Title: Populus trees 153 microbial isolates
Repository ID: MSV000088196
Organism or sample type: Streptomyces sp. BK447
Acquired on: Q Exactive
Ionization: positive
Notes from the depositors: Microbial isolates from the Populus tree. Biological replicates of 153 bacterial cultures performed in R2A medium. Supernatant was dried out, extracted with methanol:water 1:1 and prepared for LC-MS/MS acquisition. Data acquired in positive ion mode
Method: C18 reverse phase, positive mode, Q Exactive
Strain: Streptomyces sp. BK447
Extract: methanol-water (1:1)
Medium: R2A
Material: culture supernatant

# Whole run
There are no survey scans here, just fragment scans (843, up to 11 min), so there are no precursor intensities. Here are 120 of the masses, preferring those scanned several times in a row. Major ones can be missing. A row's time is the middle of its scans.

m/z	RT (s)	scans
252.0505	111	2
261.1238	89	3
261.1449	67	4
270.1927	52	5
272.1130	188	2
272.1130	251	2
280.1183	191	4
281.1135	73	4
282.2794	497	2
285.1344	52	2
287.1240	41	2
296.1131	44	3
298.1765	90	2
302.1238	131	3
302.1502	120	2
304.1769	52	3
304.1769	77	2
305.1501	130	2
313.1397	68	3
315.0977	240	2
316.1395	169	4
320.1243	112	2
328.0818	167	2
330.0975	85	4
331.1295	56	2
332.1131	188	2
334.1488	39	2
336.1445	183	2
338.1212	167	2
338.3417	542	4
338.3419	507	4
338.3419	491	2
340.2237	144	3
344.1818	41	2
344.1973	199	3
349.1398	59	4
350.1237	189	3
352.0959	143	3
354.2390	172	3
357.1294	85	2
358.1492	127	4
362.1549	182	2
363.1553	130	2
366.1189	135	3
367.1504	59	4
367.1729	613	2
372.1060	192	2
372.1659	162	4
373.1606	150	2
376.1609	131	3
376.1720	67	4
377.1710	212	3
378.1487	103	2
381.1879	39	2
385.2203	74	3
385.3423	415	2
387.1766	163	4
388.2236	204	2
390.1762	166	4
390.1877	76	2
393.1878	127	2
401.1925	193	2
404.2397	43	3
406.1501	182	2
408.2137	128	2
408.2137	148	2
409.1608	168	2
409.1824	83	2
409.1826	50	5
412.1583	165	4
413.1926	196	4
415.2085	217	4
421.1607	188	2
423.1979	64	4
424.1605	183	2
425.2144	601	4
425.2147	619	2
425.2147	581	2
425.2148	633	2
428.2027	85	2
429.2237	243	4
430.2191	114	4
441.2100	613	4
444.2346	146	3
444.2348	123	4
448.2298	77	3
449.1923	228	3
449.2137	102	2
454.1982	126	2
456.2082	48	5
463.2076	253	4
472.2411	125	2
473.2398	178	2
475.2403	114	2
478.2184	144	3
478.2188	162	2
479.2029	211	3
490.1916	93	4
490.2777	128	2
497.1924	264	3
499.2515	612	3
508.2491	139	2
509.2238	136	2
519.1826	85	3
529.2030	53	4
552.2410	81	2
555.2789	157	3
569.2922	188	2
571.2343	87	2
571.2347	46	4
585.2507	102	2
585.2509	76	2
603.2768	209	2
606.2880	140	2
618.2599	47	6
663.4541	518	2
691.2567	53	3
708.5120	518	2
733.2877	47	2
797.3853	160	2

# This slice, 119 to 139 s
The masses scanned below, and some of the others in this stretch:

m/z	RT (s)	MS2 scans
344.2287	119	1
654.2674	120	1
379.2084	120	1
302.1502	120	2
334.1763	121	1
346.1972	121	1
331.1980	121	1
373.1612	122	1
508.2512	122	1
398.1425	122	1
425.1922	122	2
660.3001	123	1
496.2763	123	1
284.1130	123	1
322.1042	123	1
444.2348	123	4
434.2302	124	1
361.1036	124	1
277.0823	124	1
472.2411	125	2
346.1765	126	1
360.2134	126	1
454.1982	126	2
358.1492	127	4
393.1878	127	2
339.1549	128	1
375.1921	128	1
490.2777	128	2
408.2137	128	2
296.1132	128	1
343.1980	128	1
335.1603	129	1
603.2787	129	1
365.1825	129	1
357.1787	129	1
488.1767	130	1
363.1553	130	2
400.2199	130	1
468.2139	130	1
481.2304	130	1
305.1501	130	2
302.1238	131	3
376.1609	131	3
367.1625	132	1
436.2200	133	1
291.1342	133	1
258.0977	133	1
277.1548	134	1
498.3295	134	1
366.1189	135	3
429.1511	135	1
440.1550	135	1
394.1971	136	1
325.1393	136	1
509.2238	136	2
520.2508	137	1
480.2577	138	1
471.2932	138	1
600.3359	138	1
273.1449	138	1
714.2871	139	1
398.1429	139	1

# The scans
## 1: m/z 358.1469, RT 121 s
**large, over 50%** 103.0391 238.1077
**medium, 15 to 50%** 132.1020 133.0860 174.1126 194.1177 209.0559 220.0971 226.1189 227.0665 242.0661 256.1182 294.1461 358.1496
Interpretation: Ion formula probably C16H24NO8+. Estimated probability 0.64.
Peak assignments: 358.1496 C16H24NO8+ precursor | 256.1182 C12H18NO5+ | 242.0661 C10H12NO6+ | 238.1077 C12H16NO4+ | 220.0971 C12H14NO3+ | 194.1177 C11H16NO2+ | 174.1126 C8H16NO3+ | 133.0860 C6H13O3+ | 132.1020 C6H14NO2+ | 103.0391 C4H7O3+

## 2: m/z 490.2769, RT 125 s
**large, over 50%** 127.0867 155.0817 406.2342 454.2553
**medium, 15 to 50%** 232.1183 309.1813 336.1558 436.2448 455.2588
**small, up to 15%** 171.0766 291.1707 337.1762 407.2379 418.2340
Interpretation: Ion formula probably C22H40N3O9+. A better scan would help confirm this. Estimated probability 0.69.
Peak assignments: 454.2553 C22H36N3O7+ (2 H2O lost) | 436.2448 C22H34N3O6+ (3 H2O lost) | 418.2340 C22H32N3O5+ | 406.2342 C21H32N3O5+ | 309.1813 C16H25N2O4+ | 232.1183 C10H18NO5+ | 171.0766 C7H11N2O3+ | 155.0817 C7H11N2O2+ | 127.0867 C6H11N2O+

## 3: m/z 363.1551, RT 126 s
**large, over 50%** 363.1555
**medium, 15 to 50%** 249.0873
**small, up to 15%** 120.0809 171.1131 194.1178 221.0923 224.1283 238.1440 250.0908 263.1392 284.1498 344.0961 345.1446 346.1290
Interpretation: Ion formula probably C18H23N2O6+. Estimated probability 0.84.
Peak assignments: 363.1555 C18H23N2O6+ precursor | 346.1290 C18H20NO6+ (NH3 lost) | 345.1446 C18H21N2O5+ (H2O lost) | 263.1392 C14H19N2O3+ | 249.0873 C12H13N2O4+ | 238.1440 C13H20NO3+ | 224.1283 C12H18NO3+ | 221.0923 C11H13N2O3+ | 194.1178 C11H16NO2+ | 171.1131 C8H15N2O2+

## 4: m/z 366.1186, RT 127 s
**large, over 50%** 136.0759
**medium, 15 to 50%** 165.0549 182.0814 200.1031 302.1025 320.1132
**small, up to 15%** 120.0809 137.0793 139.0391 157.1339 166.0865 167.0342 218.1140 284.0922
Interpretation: Likely formula C17H19NO8 ([M+H]+, ion C17H20NO8+). Estimated probability 0.95. Class: Carboxylic acids and derivatives.
Peak assignments: 320.1132 C16H18NO6+ (CH2O2 lost) | 302.1025 C16H16NO5+ (CH2O2 + H2O lost) | 284.0922 C16H14NO4+ | 182.0814 C9H12NO3+ | 167.0342 C8H7O4+ | 166.0865 C9H12NO2+ | 165.0549 C9H9O3+ | 139.0391 C7H7O3+ | 136.0759 C8H10NO+

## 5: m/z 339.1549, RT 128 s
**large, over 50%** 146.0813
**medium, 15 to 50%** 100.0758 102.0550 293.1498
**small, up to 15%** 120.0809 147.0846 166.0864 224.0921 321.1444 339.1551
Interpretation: Likely formula C16H22N2O6 ([M+H]+, ion C16H23N2O6+). Estimated probability 1.00. Class: Carboxylic acids and derivatives.
Peak assignments: 339.1551 C16H23N2O6+ precursor | 293.1498 C15H21N2O4+ (CH2O2 lost) | 166.0864 C9H12NO2+ | 146.0813 C6H12NO3+ | 102.0550 C4H8NO2+ | 100.0758 C5H10NO+

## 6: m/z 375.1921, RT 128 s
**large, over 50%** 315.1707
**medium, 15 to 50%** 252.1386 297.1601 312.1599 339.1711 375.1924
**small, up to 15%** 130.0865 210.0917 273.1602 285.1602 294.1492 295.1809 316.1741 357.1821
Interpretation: Likely formula C20H26N2O5 ([M+H]+, ion C20H27N2O5+). Estimated probability 0.85.
Peak assignments: 375.1924 C20H27N2O5+ precursor | 357.1821 C20H25N2O4+ (H2O lost) | 339.1711 C20H23N2O3+ (2 H2O lost) | 315.1707 C18H23N2O3+ (C2H4O2 lost) | 312.1599 C19H22NO3+ (CH5NO2 lost) | 297.1601 C18H21N2O2+ (C2H6O3 lost) | 295.1809 C19H23N2O+ (CH4O4 lost) | 294.1492 C19H20NO2+ | 285.1602 C17H21N2O2+ (C3H6O3 lost) | 273.1602 C16H21N2O2+ | 252.1386 C17H18NO+ | 210.0917 C14H12NO+ | 130.0865 C6H12NO2+

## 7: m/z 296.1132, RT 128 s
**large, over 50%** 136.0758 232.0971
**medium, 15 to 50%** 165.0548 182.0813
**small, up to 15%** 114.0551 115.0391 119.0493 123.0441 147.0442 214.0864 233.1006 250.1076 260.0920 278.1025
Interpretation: Likely formula C14H17NO6 ([M+H]+, ion C14H18NO6+). Estimated probability 1.00. Class: Carboxylic acids and derivatives.
Possible structures for C14H17NO6 [M+H]+ (probability): 0.18 CC(CC(=O)O)C(=O)NC(Cc1ccc(O)cc1)C(=O)O | 0.12 O=C(O)CCCC(=O)NC(Cc1ccc(O)cc1)C(=O)O (in silico) | 0.70 none of these
Peak assignments: 278.1025 C14H16NO5+ (H2O lost) | 260.0920 C14H14NO4+ (2 H2O lost) | 250.1076 C13H16NO4+ (CH2O2 lost) | 232.0971 C13H14NO3+ (CH2O2 + H2O lost) | 214.0864 C13H12NO2+ | 182.0813 C9H12NO3+ | 165.0548 C9H9O3+ | 147.0442 C9H7O2+ | 136.0758 C8H10NO+ | 123.0441 C7H7O2+ | 119.0493 C8H7O+ | 115.0391 C5H7O3+

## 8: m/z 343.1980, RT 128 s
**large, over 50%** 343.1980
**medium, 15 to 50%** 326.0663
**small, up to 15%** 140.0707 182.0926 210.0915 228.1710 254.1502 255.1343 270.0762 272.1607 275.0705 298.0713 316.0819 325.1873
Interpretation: Ion formula probably C15H27N4O5+. A better scan would help confirm this. Estimated probability 0.86.
Peak assignments: 343.1980 C15H27N4O5+ precursor | 325.1873 C15H25N4O4+ (H2O lost) | 272.1607 C12H22N3O4+ (C3H5NO lost) | 255.1343 C12H19N2O4+ (C3H8N2O lost) | 254.1502 C12H20N3O3+ (C3H7NO2 lost) | 228.1710 C11H22N3O2+ | 210.0915 C14H12NO+ | 182.0926 C8H12N3O2+ | 140.0707 C7H10NO2+

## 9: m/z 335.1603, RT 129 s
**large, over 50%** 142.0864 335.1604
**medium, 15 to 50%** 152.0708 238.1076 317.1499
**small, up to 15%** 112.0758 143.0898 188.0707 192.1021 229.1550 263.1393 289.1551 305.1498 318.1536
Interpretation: Likely formula C17H22N2O5 ([M+H]+, ion C17H23N2O5+). Estimated probability 0.99. Class: Carboxylic acids and derivatives.
Peak assignments: 335.1604 C17H23N2O5+ precursor | 317.1499 C17H21N2O4+ (H2O lost) | 305.1498 C16H21N2O4+ (CH2O lost) | 263.1393 C14H19N2O3+ (C3H4O2 lost) | 238.1076 C12H16NO4+ (C5H7NO lost) | 192.1021 C11H14NO2+ | 152.0708 C8H10NO2+ | 142.0864 C7H12NO2+ | 112.0758 C6H10NO+

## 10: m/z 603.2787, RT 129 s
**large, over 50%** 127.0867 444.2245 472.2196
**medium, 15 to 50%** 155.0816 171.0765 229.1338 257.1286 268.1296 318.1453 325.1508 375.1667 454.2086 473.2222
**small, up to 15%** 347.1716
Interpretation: Likely formula C28H38N6O9 ([M+H]+, ion C28H39N6O9+). Estimated probability 0.98.
Possible structures for C28H38N6O9 [M+H]+ (probability): 0.17 NCC(=O)N1CCCC1C(=O)N1CC(O)CC1C(=O)NCC(=O)NC(Cc1ccccc1)C(=O)N1CC(O)CC1C(=O)O (in silico) | 0.03 NCC(=O)N1CCCC1C(=O)NC(Cc1ccc(O)cc1)C(=O)NCC(=O)N1CCCC1C(=O)N1CC(O)CC1C(=O)O | 0.80 none of these
Peak assignments: 472.2196 C23H30N5O6+ | 375.1667 C18H23N4O5+ | 347.1716 C17H23N4O4+ | 325.1508 C14H21N4O5+ | 318.1453 C16H20N3O4+ | 268.1296 C12H18N3O4+ | 257.1286 C15H17N2O2+ | 229.1338 C14H17N2O+ | 171.0765 C7H11N2O3+ | 155.0816 C7H11N2O2+ | 127.0867 C6H11N2O+

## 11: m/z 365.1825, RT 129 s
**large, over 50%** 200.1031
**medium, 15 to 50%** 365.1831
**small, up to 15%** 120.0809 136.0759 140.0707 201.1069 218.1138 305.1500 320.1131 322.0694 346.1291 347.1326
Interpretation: Ion formula probably C17H25N4O5+. Estimated probability 0.72.
Peak assignments: 365.1831 C17H25N4O5+ precursor | 305.1500 C16H21N2O4+ (CH4N2O lost) | 218.1138 C8H16N3O4+ | 200.1031 C8H14N3O3+ | 140.0707 C7H10NO2+ | 136.0759 C8H10NO+

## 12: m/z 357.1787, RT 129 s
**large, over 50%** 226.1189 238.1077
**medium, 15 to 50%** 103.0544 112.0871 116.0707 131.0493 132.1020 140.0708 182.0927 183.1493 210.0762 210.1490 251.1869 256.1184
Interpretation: Fragments with one fitting formula: 140.0708 C7H10NO2+, 132.1020 C6H14NO2+, 116.0707 C5H10NO2+, 112.0871 C5H10N3+, 103.0544 C8H7+. No confident formula. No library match.

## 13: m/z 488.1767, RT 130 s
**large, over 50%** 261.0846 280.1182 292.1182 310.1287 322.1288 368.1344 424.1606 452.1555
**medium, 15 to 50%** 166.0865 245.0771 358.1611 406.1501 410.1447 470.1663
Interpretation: Ion formula probably C21H30NO12+. Estimated probability 0.87.
Peak assignments: 470.1663 C21H28NO11+ (H2O lost) | 452.1555 C21H26NO10+ (2 H2O lost) | 424.1606 C20H26NO9+ (CH2O2 + H2O lost) | 410.1447 C19H24NO9+ (C2H6O3 lost) | 406.1501 C20H24NO8+ | 368.1344 C17H22NO8+ | 322.1288 C16H20NO6+ | 310.1287 C15H20NO6+ | 292.1182 C15H18NO5+ | 280.1182 C14H18NO5+ | 261.0846 C10H15NO7+• | 166.0865 C9H12NO2+

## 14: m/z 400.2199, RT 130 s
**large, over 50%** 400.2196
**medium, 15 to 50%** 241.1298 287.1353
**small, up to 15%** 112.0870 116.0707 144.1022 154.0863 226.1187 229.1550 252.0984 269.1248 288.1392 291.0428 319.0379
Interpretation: Candidate ion formulas, none certain: C17H30N5O6+, score 0.65. If right, neutral C17H29N5O6, [M+H]+. If C17H30N5O6+: fragments: 287.1353 C11H19N4O5+, 269.1248 C11H17N4O4+, 252.0984 C11H14N3O4+, 241.1298 C10H17N4O3+, 229.1550 C11H21N2O3+, 226.1187 C10H16N3O3+, 154.0863 C8H12NO2+, 144.1022 C7H14NO2+, 116.0707 C5H10NO2+, 112.0870 C5H10N3+. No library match.

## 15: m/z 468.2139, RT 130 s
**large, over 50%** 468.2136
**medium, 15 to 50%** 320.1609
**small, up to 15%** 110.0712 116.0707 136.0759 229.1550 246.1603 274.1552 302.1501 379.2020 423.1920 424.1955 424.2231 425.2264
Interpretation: Mass differences fit CH3NO to 423.1920. Fragments with one fitting formula: 136.0759 C8H10NO+, 116.0707 C5H10NO2+, 110.0712 C5H8N3+. No confident formula. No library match.

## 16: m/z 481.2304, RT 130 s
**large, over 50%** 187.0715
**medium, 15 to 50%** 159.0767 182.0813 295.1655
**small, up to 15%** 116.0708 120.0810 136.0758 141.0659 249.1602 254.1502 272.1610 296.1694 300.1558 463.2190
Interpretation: Ion formula probably C22H33N4O8+. Estimated probability 0.63.
Peak assignments: 463.2190 C22H31N4O7+ (H2O lost) | 300.1558 C13H22N3O5+ | 295.1655 C15H23N2O4+ | 272.1610 C12H22N3O4+ | 254.1502 C12H20N3O3+ | 249.1602 C14H21N2O2+ | 187.0715 C7H11N2O4+ | 182.0813 C9H12NO3+ | 159.0767 C6H11N2O3+ | 141.0659 C6H9N2O2+ | 136.0758 C8H10NO+ | 116.0708 C5H10NO2+

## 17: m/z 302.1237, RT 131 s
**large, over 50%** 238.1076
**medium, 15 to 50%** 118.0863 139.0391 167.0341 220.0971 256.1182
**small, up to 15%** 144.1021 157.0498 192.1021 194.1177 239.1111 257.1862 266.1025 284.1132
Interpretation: Likely formula C13H19NO7 ([M+H]+, ion C13H20NO7+). Estimated probability 0.88.
Peak assignments: 284.1132 C13H18NO6+ (H2O lost) | 266.1025 C13H16NO5+ (2 H2O lost) | 256.1182 C12H18NO5+ (CH2O2 lost) | 238.1076 C12H16NO4+ (CH2O2 + H2O lost) | 220.0971 C12H14NO3+ | 194.1177 C11H16NO2+ | 192.1021 C11H14NO2+ | 167.0341 C8H7O4+ | 157.0498 C7H9O4+ | 144.1021 C7H14NO2+ | 139.0391 C7H7O3+ | 118.0863 C5H12NO2+

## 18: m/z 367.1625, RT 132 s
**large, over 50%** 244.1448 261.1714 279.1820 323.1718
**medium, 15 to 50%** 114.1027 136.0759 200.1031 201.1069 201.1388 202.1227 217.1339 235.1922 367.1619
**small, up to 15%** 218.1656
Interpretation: Ion formula probably C19H24N2NaO4+. This ion alone may not settle the call.

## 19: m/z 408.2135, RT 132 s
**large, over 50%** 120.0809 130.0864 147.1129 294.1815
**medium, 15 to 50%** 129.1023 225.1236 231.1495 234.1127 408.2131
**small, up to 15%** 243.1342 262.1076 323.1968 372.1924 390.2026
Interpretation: Likely formula C20H29N3O6 ([M+H]+, ion C20H30N3O6+). Estimated probability 0.97.
Peak assignments: 408.2131 C20H30N3O6+ precursor | 390.2026 C20H28N3O5+ (H2O lost) | 372.1924 C20H26N3O4+ (2 H2O lost) | 323.1968 C17H27N2O4+ (C3H3NO2 lost) | 294.1815 C15H24N3O3+ | 262.1076 C14H16NO4+ | 243.1342 C11H19N2O4+ | 234.1127 C13H16NO3+ | 231.1495 C14H19N2O+ | 225.1236 C11H17N2O3+ | 147.1129 C6H15N2O2+ | 130.0864 C6H12NO2+ | 129.1023 C6H13N2O+

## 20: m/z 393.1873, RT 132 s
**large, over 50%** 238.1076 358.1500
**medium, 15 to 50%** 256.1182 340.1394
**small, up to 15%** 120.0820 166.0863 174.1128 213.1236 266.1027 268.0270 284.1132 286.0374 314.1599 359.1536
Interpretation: Ion formula probably C16H29N2O9+. This ion alone may not settle the call. Estimated probability 0.70.
Peak assignments: 358.1500 C16H24NO8+ (H2O + NH3 lost) | 340.1394 C16H22NO7+ (2 H2O + NH3 lost) | 314.1599 C15H24NO6+ (CH5NO3 lost) | 284.1132 C13H18NO6+ | 266.1027 C13H16NO5+ | 256.1182 C12H18NO5+ | 213.1236 C10H17N2O3+ | 174.1128 C8H16NO3+ | 166.0863 C9H12NO2+

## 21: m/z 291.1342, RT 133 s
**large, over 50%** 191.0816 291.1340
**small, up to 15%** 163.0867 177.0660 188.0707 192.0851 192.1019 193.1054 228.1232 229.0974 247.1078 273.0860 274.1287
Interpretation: Likely formula C15H18N2O4 ([M+H]+, ion C15H19N2O4+). Estimated probability 0.95.
Peak assignments: 291.1340 C15H19N2O4+ precursor | 247.1078 C13H15N2O3+ (C2H4O lost) | 229.0974 C13H13N2O2+ (C2H6O2 lost) | 192.1019 C11H14NO2+ (C4H5NO2 lost) | 191.0816 C10H11N2O2+ | 188.0707 C11H10NO2+ | 177.0660 C9H9N2O2+ | 163.0867 C9H11N2O+

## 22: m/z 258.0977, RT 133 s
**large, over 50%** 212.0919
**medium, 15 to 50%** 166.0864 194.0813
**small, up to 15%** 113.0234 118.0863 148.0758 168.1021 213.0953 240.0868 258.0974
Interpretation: Likely formula C11H15NO6 ([M+H]+, ion C11H16NO6+). Estimated probability 0.94. Class: Carboxylic acids and derivatives.
Peak assignments: 258.0974 C11H16NO6+ precursor | 240.0868 C11H14NO5+ (H2O lost) | 212.0919 C10H14NO4+ (CH2O2 lost) | 194.0813 C10H12NO3+ (CH2O2 + H2O lost) | 168.1021 C9H14NO2+ (C2H2O4 lost) | 166.0864 C9H12NO2+ (C2H4O4 lost) | 118.0863 C5H12NO2+ | 113.0234 C5H5O3+

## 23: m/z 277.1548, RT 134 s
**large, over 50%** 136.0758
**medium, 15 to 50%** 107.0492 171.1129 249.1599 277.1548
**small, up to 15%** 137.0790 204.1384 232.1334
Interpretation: Tentative: Cyclo(Tyr-Leu) (C15H20N2O3, [M+H]+), CC(C)CC1NC(=O)C(Cc2ccc(O)cc2)NC1=O, or a close isomer. (Organic acids and derivatives / Carboxylic acids and derivatives).
Peak assignments: 277.1548 C15H21N2O3+ precursor | 249.1599 C14H21N2O2+ (CO lost) | 232.1334 C14H18NO2+ (CH3NO lost) | 171.1129 C8H15N2O2+ | 136.0758 C8H10NO+ | 107.0492 C7H7O+

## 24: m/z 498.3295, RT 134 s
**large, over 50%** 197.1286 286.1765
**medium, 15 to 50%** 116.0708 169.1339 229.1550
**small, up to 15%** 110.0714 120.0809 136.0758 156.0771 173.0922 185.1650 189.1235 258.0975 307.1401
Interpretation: Fragments with one fitting formula: 173.0922 C7H13N2O3+, 169.1339 C9H17N2O+, 156.0771 C6H10N3O2+, 136.0758 C8H10NO+, 116.0708 C5H10NO2+, 110.0714 C5H8N3+. No confident formula. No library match.

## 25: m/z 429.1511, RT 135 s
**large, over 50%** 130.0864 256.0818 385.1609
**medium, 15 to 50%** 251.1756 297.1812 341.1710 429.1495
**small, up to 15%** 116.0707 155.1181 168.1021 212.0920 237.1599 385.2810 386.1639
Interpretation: Mass differences fit CO2 to 385.1609. Fragments with one fitting formula: 168.1021 C9H14NO2+, 155.1181 C8H15N2O+, 130.0864 C6H12NO2+, 116.0707 C5H10NO2+. Candidate ion formulas, none certain: C18H25N2O10+, score 0.41. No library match.

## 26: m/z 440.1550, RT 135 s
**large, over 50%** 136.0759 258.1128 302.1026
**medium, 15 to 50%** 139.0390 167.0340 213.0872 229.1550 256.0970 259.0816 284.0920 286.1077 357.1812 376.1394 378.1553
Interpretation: Likely formula C20H25NO10 ([M+H]+, ion C20H26NO10+). Estimated probability 0.92.
Peak assignments: 378.1553 C19H24NO7+ (CH2O3 lost) | 376.1394 C19H22NO7+ (CH2O2 + H2O lost) | 302.1026 C16H16NO5+ | 286.1077 C16H16NO4+ | 259.0816 C11H15O7+ | 258.1128 C15H16NO3+ | 256.0970 C15H14NO3+ | 167.0340 C8H7O4+ | 139.0390 C7H7O3+ | 136.0759 C8H10NO+

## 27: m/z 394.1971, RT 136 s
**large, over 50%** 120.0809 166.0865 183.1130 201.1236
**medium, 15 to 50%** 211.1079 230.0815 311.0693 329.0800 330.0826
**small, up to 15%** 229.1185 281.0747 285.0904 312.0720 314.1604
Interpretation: Likely formula C19H27N3O6 ([M+H]+, ion C19H28N3O6+). Estimated probability 0.97. Class: Polypeptides.
Possible structures for C19H27N3O6 [M+H]+ (probability): 0.11 Glu-Val-Phe, CC(C)C(NC(=O)C(N)CCC(=O)O)C(=O)NC(Cc1ccccc1)C(=O)O | 0.89 none of these
Peak assignments: 314.1604 C15H24NO6+ (C4H4N2 lost) | 230.0815 C13H12NO3+ | 229.1185 C10H17N2O4+ | 211.1079 C10H15N2O3+ | 201.1236 C9H17N2O3+ | 183.1130 C9H15N2O2+ | 166.0865 C9H12NO2+

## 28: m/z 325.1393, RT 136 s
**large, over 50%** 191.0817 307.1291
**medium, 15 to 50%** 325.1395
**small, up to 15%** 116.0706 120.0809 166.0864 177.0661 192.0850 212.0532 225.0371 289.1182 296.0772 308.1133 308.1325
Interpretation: Composition C15H21N2O6+; not identified further. Estimated probability 1.00. Class: Diazanaphthalenes. Possibly formed in the source.
Peak assignments: 325.1395 C15H21N2O6+ precursor | 308.1133 C15H18NO6+ (NH3 lost) | 307.1291 C15H19N2O5+ (H2O lost) | 289.1182 C15H17N2O4+ (2 H2O lost) | 191.0817 C10H11N2O2+ | 177.0661 C9H9N2O2+

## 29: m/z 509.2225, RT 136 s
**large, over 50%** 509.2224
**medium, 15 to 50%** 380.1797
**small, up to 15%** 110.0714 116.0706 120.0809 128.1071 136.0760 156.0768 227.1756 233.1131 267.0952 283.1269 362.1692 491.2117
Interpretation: Likely formula C21H34N4O9 ([M+Na]+, ion C21H34N4NaO9+). Estimated probability 0.80.
Peak assignments: 509.2224 C21H34N4NaO9+ precursor | 491.2117 C21H32N4NaO8+ (H2O lost) | 380.1797 C16H27N3NaO6+ | 362.1692 C16H25N3NaO5+ | 283.1269 C11H20N2NaO5+ | 267.0952 C10H16N2NaO5+ | 233.1131 C9H17N2O5+ | 227.1756 C12H23N2O2+ | 156.0768 C6H10N3O2+ | 136.0760 C8H10NO+ | 128.1071 C7H14NO+ | 116.0706 C5H10NO2+ | 110.0714 C5H8N3+

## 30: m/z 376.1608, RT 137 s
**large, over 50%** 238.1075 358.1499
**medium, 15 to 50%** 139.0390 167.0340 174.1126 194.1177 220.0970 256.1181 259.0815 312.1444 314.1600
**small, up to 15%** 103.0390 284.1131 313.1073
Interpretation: Likely formula C16H25NO9 ([M+H]+, ion C16H26NO9+). Estimated probability 0.99. Class: Carboxylic acids and derivatives.
Peak assignments: 358.1499 C16H24NO8+ (H2O lost) | 314.1600 C15H24NO6+ (CH2O3 lost) | 312.1444 C15H22NO6+ (CH2O2 + H2O lost) | 284.1131 C13H18NO6+ (C3H8O3 lost) | 259.0815 C11H15O7+ | 256.1181 C12H18NO5+ | 238.1075 C12H16NO4+ | 194.1177 C11H16NO2+ | 174.1126 C8H16NO3+ | 167.0340 C8H7O4+ | 139.0390 C7H7O3+ | 103.0390 C4H7O3+

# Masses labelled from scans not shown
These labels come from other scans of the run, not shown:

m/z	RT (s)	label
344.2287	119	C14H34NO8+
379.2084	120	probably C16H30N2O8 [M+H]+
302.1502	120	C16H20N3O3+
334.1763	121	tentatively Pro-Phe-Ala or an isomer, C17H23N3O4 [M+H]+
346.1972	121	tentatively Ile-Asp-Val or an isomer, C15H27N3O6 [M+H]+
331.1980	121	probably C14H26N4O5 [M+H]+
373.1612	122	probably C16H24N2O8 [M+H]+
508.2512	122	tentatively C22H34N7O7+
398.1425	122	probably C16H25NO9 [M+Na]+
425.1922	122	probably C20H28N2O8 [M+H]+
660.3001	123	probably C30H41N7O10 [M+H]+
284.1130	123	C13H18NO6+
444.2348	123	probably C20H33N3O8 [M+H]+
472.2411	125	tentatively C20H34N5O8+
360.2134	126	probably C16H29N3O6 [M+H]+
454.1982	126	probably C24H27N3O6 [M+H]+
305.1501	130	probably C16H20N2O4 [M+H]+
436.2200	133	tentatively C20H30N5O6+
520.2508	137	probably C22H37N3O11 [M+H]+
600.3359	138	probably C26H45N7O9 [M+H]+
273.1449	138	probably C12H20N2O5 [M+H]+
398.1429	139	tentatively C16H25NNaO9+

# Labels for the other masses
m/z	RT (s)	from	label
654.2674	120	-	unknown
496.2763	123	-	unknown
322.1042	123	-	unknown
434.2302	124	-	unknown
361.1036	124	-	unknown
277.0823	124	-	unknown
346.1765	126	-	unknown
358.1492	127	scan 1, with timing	probably [M+H-H2O]+ of the molecule that gives 376.1609 (C16H25NO9)
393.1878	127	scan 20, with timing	probably [M+NH4]+ of the molecule that gives 376.1609 (C16H25NO9)
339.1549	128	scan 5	probably C16H22N2O6 [M+H]+
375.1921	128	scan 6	probably C20H26N2O5 [M+H]+
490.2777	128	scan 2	tentatively C22H40N3O9+
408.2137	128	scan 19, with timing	probably [M+H-2H2O]+ of the molecule that gives 444.2348 (C20H33N3O8)
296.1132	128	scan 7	probably C14H17NO6 [M+H]+
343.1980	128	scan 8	tentatively C15H27N4O5+
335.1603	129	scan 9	probably C17H22N2O5 [M+H]+
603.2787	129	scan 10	probably C28H38N6O9 [M+H]+
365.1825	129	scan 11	tentatively C17H25N4O5+
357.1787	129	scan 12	unknown
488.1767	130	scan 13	tentatively C21H30NO12+
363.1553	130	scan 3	tentatively C18H23N2O6+
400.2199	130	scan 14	unknown
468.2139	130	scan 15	unknown
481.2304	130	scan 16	tentatively C22H33N4O8+
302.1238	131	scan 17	probably C13H19NO7 [M+H]+
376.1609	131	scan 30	probably C16H25NO9 [M+H]+
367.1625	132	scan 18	tentatively C19H24N2NaO4+
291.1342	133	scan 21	probably C15H18N2O4 [M+H]+
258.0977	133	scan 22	probably C11H15NO6 [M+H]+
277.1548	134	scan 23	tentatively Cyclo(Tyr-Leu) or an isomer, C15H20N2O3 [M+H]+
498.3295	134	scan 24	unknown
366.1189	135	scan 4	probably C17H19NO8 [M+H]+
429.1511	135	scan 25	unknown
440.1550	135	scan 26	probably C20H25NO10 [M+H]+
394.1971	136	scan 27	probably C19H27N3O6 [M+H]+
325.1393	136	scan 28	C15H21N2O6+
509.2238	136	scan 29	probably C21H34N4O9 [M+Na]+
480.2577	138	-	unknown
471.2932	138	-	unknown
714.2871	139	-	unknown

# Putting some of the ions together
- At 123 s, 2 masses probably come from one molecule, C20H33N3O8: 444.2348 [M+H]+ and 408.2137 [M+H-2H2O]+.
- At 131 s, 3 masses probably come from one molecule, C16H25NO9: 376.1609 [M+H]+, 393.1878 [M+NH4]+ and 358.1492 [M+H-H2O]+.